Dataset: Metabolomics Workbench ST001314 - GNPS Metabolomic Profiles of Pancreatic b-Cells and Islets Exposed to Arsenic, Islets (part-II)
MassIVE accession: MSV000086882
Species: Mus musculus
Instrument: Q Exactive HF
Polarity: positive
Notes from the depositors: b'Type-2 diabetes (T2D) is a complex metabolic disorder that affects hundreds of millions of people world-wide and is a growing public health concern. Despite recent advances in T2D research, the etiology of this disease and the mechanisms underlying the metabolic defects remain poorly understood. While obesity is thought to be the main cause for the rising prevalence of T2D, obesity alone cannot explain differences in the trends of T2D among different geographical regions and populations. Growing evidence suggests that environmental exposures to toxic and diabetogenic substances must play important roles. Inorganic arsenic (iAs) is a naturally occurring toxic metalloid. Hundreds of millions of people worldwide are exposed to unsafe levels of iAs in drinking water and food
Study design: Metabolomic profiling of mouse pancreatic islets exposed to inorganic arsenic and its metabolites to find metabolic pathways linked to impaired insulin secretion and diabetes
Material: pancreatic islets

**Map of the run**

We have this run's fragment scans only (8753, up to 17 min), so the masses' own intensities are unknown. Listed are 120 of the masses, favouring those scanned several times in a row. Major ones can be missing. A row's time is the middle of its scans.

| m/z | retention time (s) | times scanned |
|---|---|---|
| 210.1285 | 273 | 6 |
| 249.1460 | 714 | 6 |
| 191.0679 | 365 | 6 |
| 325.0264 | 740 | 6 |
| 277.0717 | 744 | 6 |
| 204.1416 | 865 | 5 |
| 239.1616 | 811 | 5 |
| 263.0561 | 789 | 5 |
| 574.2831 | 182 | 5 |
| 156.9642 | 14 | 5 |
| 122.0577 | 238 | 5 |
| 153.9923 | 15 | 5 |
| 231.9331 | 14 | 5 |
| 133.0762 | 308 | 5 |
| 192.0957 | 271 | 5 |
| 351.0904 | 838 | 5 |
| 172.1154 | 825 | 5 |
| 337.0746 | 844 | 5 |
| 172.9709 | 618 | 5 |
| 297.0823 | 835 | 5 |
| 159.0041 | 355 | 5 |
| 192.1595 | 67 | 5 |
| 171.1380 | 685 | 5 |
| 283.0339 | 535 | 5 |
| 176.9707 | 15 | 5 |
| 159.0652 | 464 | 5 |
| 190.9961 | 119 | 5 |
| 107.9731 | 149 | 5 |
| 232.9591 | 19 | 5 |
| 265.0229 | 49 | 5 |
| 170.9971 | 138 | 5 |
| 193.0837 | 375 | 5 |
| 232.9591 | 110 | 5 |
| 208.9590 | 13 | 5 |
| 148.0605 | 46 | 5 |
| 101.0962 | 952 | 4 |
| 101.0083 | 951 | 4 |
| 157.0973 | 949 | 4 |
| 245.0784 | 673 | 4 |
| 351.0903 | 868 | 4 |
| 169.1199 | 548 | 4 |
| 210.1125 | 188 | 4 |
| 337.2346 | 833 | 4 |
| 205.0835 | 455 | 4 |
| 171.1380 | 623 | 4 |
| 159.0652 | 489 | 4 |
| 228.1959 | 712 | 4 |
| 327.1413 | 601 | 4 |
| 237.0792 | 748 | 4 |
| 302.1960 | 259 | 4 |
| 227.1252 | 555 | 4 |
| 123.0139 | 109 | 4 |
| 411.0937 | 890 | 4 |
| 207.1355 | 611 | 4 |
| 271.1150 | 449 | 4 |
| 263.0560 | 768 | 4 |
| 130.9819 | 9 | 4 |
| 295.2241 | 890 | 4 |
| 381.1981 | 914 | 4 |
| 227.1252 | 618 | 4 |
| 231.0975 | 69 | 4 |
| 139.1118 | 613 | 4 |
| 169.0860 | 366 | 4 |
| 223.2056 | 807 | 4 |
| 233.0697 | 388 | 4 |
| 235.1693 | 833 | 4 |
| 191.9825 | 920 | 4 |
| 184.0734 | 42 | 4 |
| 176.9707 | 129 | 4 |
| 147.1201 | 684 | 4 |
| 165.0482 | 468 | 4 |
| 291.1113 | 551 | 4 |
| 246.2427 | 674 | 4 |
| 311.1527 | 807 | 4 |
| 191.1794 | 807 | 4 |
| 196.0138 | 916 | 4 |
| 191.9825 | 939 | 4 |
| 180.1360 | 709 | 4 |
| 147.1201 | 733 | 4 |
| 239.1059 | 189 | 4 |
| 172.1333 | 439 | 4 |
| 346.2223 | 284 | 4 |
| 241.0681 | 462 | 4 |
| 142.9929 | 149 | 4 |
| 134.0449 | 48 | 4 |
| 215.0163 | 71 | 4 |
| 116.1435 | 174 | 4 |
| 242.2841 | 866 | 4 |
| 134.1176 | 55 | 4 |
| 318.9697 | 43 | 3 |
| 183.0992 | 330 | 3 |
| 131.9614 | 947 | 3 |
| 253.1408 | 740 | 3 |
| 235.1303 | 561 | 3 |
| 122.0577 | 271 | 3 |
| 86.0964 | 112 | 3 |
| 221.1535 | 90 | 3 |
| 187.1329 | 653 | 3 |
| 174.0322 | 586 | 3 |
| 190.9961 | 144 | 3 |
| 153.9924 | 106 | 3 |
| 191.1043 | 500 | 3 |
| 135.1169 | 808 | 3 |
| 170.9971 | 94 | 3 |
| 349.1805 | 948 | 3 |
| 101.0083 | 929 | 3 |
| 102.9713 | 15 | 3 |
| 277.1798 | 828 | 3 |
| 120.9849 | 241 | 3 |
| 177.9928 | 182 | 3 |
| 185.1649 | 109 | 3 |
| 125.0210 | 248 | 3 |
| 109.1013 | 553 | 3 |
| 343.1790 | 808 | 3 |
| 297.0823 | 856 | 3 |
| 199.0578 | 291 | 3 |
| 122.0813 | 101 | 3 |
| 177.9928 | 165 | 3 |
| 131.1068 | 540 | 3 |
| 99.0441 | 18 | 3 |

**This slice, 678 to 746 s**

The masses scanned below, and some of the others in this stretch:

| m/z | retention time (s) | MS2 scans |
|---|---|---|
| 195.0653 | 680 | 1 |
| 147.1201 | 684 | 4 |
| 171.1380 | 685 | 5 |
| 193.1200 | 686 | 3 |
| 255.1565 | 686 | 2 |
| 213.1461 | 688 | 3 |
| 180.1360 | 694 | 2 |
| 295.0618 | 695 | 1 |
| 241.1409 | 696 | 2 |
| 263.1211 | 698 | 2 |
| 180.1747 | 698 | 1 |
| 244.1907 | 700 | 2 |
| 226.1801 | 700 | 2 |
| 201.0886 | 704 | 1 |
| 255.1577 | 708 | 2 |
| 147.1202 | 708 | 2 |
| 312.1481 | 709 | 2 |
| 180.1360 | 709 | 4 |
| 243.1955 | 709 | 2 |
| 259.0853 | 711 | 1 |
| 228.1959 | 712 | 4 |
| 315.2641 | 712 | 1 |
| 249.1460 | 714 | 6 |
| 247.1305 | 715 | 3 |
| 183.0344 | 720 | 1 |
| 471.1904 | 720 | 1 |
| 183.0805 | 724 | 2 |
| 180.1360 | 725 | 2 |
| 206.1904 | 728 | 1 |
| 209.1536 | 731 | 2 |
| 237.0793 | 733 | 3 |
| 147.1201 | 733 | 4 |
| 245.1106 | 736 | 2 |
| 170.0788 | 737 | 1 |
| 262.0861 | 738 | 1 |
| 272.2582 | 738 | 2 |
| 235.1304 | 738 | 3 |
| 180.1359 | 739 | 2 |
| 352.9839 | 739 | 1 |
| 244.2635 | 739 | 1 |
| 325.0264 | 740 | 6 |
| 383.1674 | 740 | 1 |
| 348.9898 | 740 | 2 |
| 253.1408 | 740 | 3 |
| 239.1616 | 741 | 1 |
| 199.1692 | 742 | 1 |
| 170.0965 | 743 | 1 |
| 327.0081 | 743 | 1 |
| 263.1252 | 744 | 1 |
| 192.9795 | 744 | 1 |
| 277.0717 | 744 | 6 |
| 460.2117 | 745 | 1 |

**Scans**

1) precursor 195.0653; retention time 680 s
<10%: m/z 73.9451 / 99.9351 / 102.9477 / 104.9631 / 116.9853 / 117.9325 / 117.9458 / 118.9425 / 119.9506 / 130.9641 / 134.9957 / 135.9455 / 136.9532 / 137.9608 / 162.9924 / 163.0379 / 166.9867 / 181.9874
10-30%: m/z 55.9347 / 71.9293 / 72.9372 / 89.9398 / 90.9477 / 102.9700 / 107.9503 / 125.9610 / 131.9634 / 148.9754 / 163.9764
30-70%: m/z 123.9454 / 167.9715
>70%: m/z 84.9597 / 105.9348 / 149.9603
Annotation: Probably not a sample metabolite as such: calcium adduct ion, CaC5H14N3ONa+. (p = 0.53)

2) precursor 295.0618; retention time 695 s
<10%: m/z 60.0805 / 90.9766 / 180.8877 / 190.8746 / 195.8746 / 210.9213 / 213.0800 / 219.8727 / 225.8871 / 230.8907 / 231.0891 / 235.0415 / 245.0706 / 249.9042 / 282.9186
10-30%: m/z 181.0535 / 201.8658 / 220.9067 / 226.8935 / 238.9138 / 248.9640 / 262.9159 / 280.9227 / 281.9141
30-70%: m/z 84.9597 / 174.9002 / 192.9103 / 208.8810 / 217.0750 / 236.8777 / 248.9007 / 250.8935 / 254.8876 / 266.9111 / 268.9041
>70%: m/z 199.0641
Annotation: Likely inorganic or metal-containing ion. (p = 0.80)

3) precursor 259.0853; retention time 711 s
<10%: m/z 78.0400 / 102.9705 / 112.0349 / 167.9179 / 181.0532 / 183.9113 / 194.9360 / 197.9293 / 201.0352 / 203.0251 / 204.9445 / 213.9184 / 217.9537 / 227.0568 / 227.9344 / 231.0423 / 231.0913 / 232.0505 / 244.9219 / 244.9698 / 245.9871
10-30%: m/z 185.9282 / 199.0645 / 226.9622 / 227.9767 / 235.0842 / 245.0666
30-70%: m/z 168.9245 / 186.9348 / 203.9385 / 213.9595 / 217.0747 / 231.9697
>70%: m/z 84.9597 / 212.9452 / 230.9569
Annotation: Mass differences fit C2H2O to 217.0747, C2H4O2 to 199.0645.

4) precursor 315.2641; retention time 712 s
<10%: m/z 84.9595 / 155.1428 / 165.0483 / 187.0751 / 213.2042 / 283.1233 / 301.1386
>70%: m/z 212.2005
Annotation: Ranked ion formulas (unconfirmed): C17H35N2O3+ 0.54. If right, neutral C17H34N2O3, [M+H]+. Assuming C17H35N2O3+: peaks explained: 212.2005 C13H26NO+, 155.1428 C10H19O+.

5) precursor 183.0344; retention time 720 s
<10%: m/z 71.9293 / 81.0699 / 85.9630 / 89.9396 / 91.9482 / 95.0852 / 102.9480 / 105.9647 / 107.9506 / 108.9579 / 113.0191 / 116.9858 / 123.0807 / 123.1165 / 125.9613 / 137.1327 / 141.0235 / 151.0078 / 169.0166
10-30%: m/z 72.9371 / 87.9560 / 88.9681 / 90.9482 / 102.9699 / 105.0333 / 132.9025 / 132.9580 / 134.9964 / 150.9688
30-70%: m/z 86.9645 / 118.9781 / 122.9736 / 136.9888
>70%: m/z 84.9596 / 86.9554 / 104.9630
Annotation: Likely inorganic or metal-containing ion. (p = 0.80)

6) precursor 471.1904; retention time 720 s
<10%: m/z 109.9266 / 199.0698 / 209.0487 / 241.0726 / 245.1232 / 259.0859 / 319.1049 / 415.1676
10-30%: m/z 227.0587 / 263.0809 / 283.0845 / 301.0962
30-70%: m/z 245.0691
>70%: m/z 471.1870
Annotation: Ranked ion formulas (unconfirmed): C20H31N4O7S+ 0.13.

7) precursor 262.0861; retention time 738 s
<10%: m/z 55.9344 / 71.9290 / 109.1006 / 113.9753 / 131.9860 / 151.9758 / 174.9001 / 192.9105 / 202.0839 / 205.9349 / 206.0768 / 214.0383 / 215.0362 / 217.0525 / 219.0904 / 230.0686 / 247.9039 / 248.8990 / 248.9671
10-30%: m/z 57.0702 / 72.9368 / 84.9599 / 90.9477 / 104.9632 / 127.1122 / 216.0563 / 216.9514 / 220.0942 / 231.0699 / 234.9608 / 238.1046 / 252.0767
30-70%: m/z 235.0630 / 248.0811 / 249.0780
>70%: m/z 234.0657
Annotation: Probably not a sample metabolite as such: iron adduct ion, FeC10H22O4+. (p = 0.79)

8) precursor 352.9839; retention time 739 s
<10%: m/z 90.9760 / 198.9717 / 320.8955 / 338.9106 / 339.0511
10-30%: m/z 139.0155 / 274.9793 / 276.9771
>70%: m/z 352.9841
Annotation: Likely inorganic or metal-containing ion. (p = 0.80)

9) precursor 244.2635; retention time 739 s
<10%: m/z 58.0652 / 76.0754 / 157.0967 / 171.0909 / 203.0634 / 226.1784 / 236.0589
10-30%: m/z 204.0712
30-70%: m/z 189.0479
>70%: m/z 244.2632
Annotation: Tentative composition C15H34NO+. The call may need more than this one scan.

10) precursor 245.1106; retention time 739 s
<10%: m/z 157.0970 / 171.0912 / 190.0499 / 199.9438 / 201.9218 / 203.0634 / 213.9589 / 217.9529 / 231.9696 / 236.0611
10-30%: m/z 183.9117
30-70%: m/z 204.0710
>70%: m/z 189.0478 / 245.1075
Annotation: Mass differences fit C4H8 to 189.0478. Ranked ion formulas (unconfirmed): C14H17N2S+ 0.76. If right, neutral C14H16N2S, [M+H]+. Assuming C14H17N2S+: fragments: 203.0634 C11H11N2S+, 189.0478 C10H9N2S+, 171.0912 C11H11N2+.

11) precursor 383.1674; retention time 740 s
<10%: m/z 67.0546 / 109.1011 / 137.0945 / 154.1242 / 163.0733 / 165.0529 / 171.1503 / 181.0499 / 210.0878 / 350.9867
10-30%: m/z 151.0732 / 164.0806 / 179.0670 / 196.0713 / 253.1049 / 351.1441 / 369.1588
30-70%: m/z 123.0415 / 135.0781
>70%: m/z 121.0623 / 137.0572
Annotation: Ranked ion formulas (unconfirmed): C17H28NaO8+ 0.26.

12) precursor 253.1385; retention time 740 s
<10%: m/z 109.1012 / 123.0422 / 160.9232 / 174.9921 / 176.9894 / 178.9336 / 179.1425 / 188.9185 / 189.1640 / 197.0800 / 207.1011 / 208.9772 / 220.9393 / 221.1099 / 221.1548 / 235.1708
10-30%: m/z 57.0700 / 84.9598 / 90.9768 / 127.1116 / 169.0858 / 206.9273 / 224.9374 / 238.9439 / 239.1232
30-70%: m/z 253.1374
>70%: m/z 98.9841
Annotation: Not annotated.

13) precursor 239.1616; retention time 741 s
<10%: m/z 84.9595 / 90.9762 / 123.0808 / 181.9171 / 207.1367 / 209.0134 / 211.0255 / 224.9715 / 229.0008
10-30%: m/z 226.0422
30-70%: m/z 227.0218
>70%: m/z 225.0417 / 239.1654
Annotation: Likely siloxane background ion. (p = 0.95)

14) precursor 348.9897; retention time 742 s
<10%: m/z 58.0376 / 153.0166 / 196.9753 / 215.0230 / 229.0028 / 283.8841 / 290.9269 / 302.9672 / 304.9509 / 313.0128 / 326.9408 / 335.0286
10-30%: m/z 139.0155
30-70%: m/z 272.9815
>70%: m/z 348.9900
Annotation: [M+Na]+ of C9H18Cl3O4P; probably Tris(1-chloro-2-propyl)phosphate, CC(CCl)OP(=O)(OC(C)CCl)OC(C)CCl or a near isomer. (p = 0.73). Likely class: Organic phosphoric acids and derivatives.
Chance of each structure for C9H18Cl3O4P [M+Na]+:
  Tris(1-chloro-2-propyl)phosphate, CC(CCl)OP(=O)(OC(C)CCl)OC(C)CCl, p=47%
  Tris(3-chloropropyl) phosphate, O=P(OCCCCl)(OCCCCl)OCCCCl, p=7%
  bis(1-chloropropan-2-yl) 2-chloropropyl phosphate, CC(Cl)COP(=O)(OC(C)CCl)OC(C)CCl, p=6%
  Tris(2-chloropropyl) phosphate, CC(Cl)COP(=O)(OCC(C)Cl)OCC(C)Cl, p=6%
  none of these, p=34%
Peak assignments:
  m/z 313.0128 C9H17Cl2NaO4P+ loss of HCl
  m/z 348.9900 C9H18Cl3NaO4P+ precursor

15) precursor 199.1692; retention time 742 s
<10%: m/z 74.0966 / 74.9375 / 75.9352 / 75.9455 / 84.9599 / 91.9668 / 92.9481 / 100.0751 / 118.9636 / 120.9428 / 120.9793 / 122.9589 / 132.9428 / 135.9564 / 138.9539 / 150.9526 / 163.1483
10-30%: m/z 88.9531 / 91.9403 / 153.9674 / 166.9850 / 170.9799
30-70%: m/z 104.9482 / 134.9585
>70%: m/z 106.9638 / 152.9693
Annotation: Tentative composition C12H23O2+. The call may need more than this one scan. Much of the strong signal is not assigned to this ion.

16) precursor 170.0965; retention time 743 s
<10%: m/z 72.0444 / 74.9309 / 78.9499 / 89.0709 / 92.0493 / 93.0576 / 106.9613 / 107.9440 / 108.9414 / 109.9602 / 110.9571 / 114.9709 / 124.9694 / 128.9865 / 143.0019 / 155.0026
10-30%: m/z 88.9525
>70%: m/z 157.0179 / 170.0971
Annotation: Tentative composition C12H12N+.

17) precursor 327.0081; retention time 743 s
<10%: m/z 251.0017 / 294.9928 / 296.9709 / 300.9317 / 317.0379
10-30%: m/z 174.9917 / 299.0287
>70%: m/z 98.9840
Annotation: Elutes with scan 14, and together they fit one molecule, C9H18Cl3O4P, as [M+Na]+ there and [M+H]+ here. That would make the ion C9H19Cl3O4P+.
Chance of each structure for C9H18Cl3O4P [M+H]+:
  Tris(2-chloropropyl) phosphate, CC(Cl)COP(=O)(OCC(C)Cl)OCC(C)Cl, p=28%
  Tris(1-chloro-2-propyl)phosphate, CC(CCl)OP(=O)(OC(C)CCl)OC(C)CCl, p=12%
  bis(1-chloropropan-2-yl) 2-chloropropyl phosphate, CC(Cl)COP(=O)(OC(C)CCl)OC(C)CCl, p=4%
  1-chloropropan-2-yl bis(2-chloropropyl) phosphate, CC(Cl)COP(=O)(OCC(C)Cl)OC(C)CCl, p=3%
  Tris(3-chloropropyl) phosphate, O=P(OCCCCl)(OCCCCl)OCCCCl, p=3%
  none of these, p=50%

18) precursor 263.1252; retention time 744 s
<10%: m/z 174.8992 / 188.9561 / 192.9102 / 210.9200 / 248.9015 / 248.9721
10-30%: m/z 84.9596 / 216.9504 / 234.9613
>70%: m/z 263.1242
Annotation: Likely inorganic or metal-containing ion. (p = 0.80)

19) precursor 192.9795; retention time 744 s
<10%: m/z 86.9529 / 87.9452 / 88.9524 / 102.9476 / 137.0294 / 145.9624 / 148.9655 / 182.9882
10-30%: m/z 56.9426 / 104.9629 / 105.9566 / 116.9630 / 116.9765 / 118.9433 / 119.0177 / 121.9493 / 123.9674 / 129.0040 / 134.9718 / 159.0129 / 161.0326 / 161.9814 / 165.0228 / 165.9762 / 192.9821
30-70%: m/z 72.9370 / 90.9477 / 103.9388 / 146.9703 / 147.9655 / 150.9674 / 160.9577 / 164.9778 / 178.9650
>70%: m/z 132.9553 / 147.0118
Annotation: Likely inorganic or metal-containing ion. (p = 0.80)

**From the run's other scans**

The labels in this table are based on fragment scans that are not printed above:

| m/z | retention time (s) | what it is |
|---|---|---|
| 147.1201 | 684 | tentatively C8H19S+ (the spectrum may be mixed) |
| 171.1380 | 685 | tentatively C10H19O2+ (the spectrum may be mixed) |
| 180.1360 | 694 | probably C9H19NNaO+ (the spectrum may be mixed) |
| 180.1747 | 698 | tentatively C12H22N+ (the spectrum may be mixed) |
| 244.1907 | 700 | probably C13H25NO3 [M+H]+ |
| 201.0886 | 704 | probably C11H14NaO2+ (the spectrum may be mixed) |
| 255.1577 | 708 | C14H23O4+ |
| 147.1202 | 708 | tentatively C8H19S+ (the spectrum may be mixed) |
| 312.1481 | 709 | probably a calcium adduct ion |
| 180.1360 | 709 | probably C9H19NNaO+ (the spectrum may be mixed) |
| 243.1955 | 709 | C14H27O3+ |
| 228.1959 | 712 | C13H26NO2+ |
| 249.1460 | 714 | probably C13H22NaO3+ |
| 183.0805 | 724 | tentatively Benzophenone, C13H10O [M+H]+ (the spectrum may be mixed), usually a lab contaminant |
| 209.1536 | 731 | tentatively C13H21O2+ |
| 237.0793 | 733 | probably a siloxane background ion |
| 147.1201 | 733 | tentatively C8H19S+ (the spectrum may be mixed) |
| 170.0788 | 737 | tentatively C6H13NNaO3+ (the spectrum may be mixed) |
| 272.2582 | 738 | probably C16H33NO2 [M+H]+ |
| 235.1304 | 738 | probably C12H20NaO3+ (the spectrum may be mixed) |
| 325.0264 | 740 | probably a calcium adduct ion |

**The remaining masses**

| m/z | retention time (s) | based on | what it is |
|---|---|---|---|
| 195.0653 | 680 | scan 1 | probably a calcium adduct ion |
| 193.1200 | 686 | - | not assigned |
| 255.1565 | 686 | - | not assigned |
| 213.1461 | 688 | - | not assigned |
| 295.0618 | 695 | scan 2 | probably an inorganic or metal-containing ion |
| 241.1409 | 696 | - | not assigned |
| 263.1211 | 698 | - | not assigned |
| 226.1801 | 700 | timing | probably [M+H-H2O]+ of the molecule that gives 244.1907 (C13H25NO3) |
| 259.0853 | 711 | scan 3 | not assigned |
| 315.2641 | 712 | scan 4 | not assigned |
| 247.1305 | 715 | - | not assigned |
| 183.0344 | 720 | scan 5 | probably an inorganic or metal-containing ion |
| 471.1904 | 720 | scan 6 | not assigned |
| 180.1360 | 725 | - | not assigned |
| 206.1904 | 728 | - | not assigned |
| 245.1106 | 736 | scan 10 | not assigned |
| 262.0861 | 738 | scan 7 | probably an iron adduct ion |
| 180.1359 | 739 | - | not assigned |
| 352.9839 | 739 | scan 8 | probably an inorganic or metal-containing ion |
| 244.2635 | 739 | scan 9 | tentatively C15H34NO+ |
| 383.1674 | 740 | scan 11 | not assigned |
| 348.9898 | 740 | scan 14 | likely Tris(1-chloro-2-propyl)phosphate or an isomer, C9H18Cl3O4P [M+Na]+, usually a lab contaminant |
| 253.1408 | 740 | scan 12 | not assigned |
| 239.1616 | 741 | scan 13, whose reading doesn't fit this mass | not assigned |
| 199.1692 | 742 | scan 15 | tentatively C12H23O2+ (the spectrum may be mixed) |
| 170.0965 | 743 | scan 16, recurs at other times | tentatively C12H12N+ (perhaps background, or a peak's tail) |
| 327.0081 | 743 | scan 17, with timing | probably [M+H]+ of the molecule that gives 348.9898 (likely Tris(1-chloro-2-propyl)phosphate or an isomer), usually a lab contaminant |
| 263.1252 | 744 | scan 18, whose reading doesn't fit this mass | not assigned |
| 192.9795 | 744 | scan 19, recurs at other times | probably an inorganic or metal-containing ion (perhaps background, or a peak's tail) |
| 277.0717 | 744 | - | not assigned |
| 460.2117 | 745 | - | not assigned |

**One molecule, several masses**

- At 700 s, 2 masses probably come from one molecule, C13H25NO3: 244.1907 [M+H]+ and 226.1801 [M+H-H2O]+.
- At 740 s, 2 masses probably come from one molecule, likely Tris(1-chloro-2-propyl)phosphate or an isomer (C9H18Cl3O4P), usually a lab contaminant: 348.9898 [M+Na]+ and 327.0081 [M+H]+.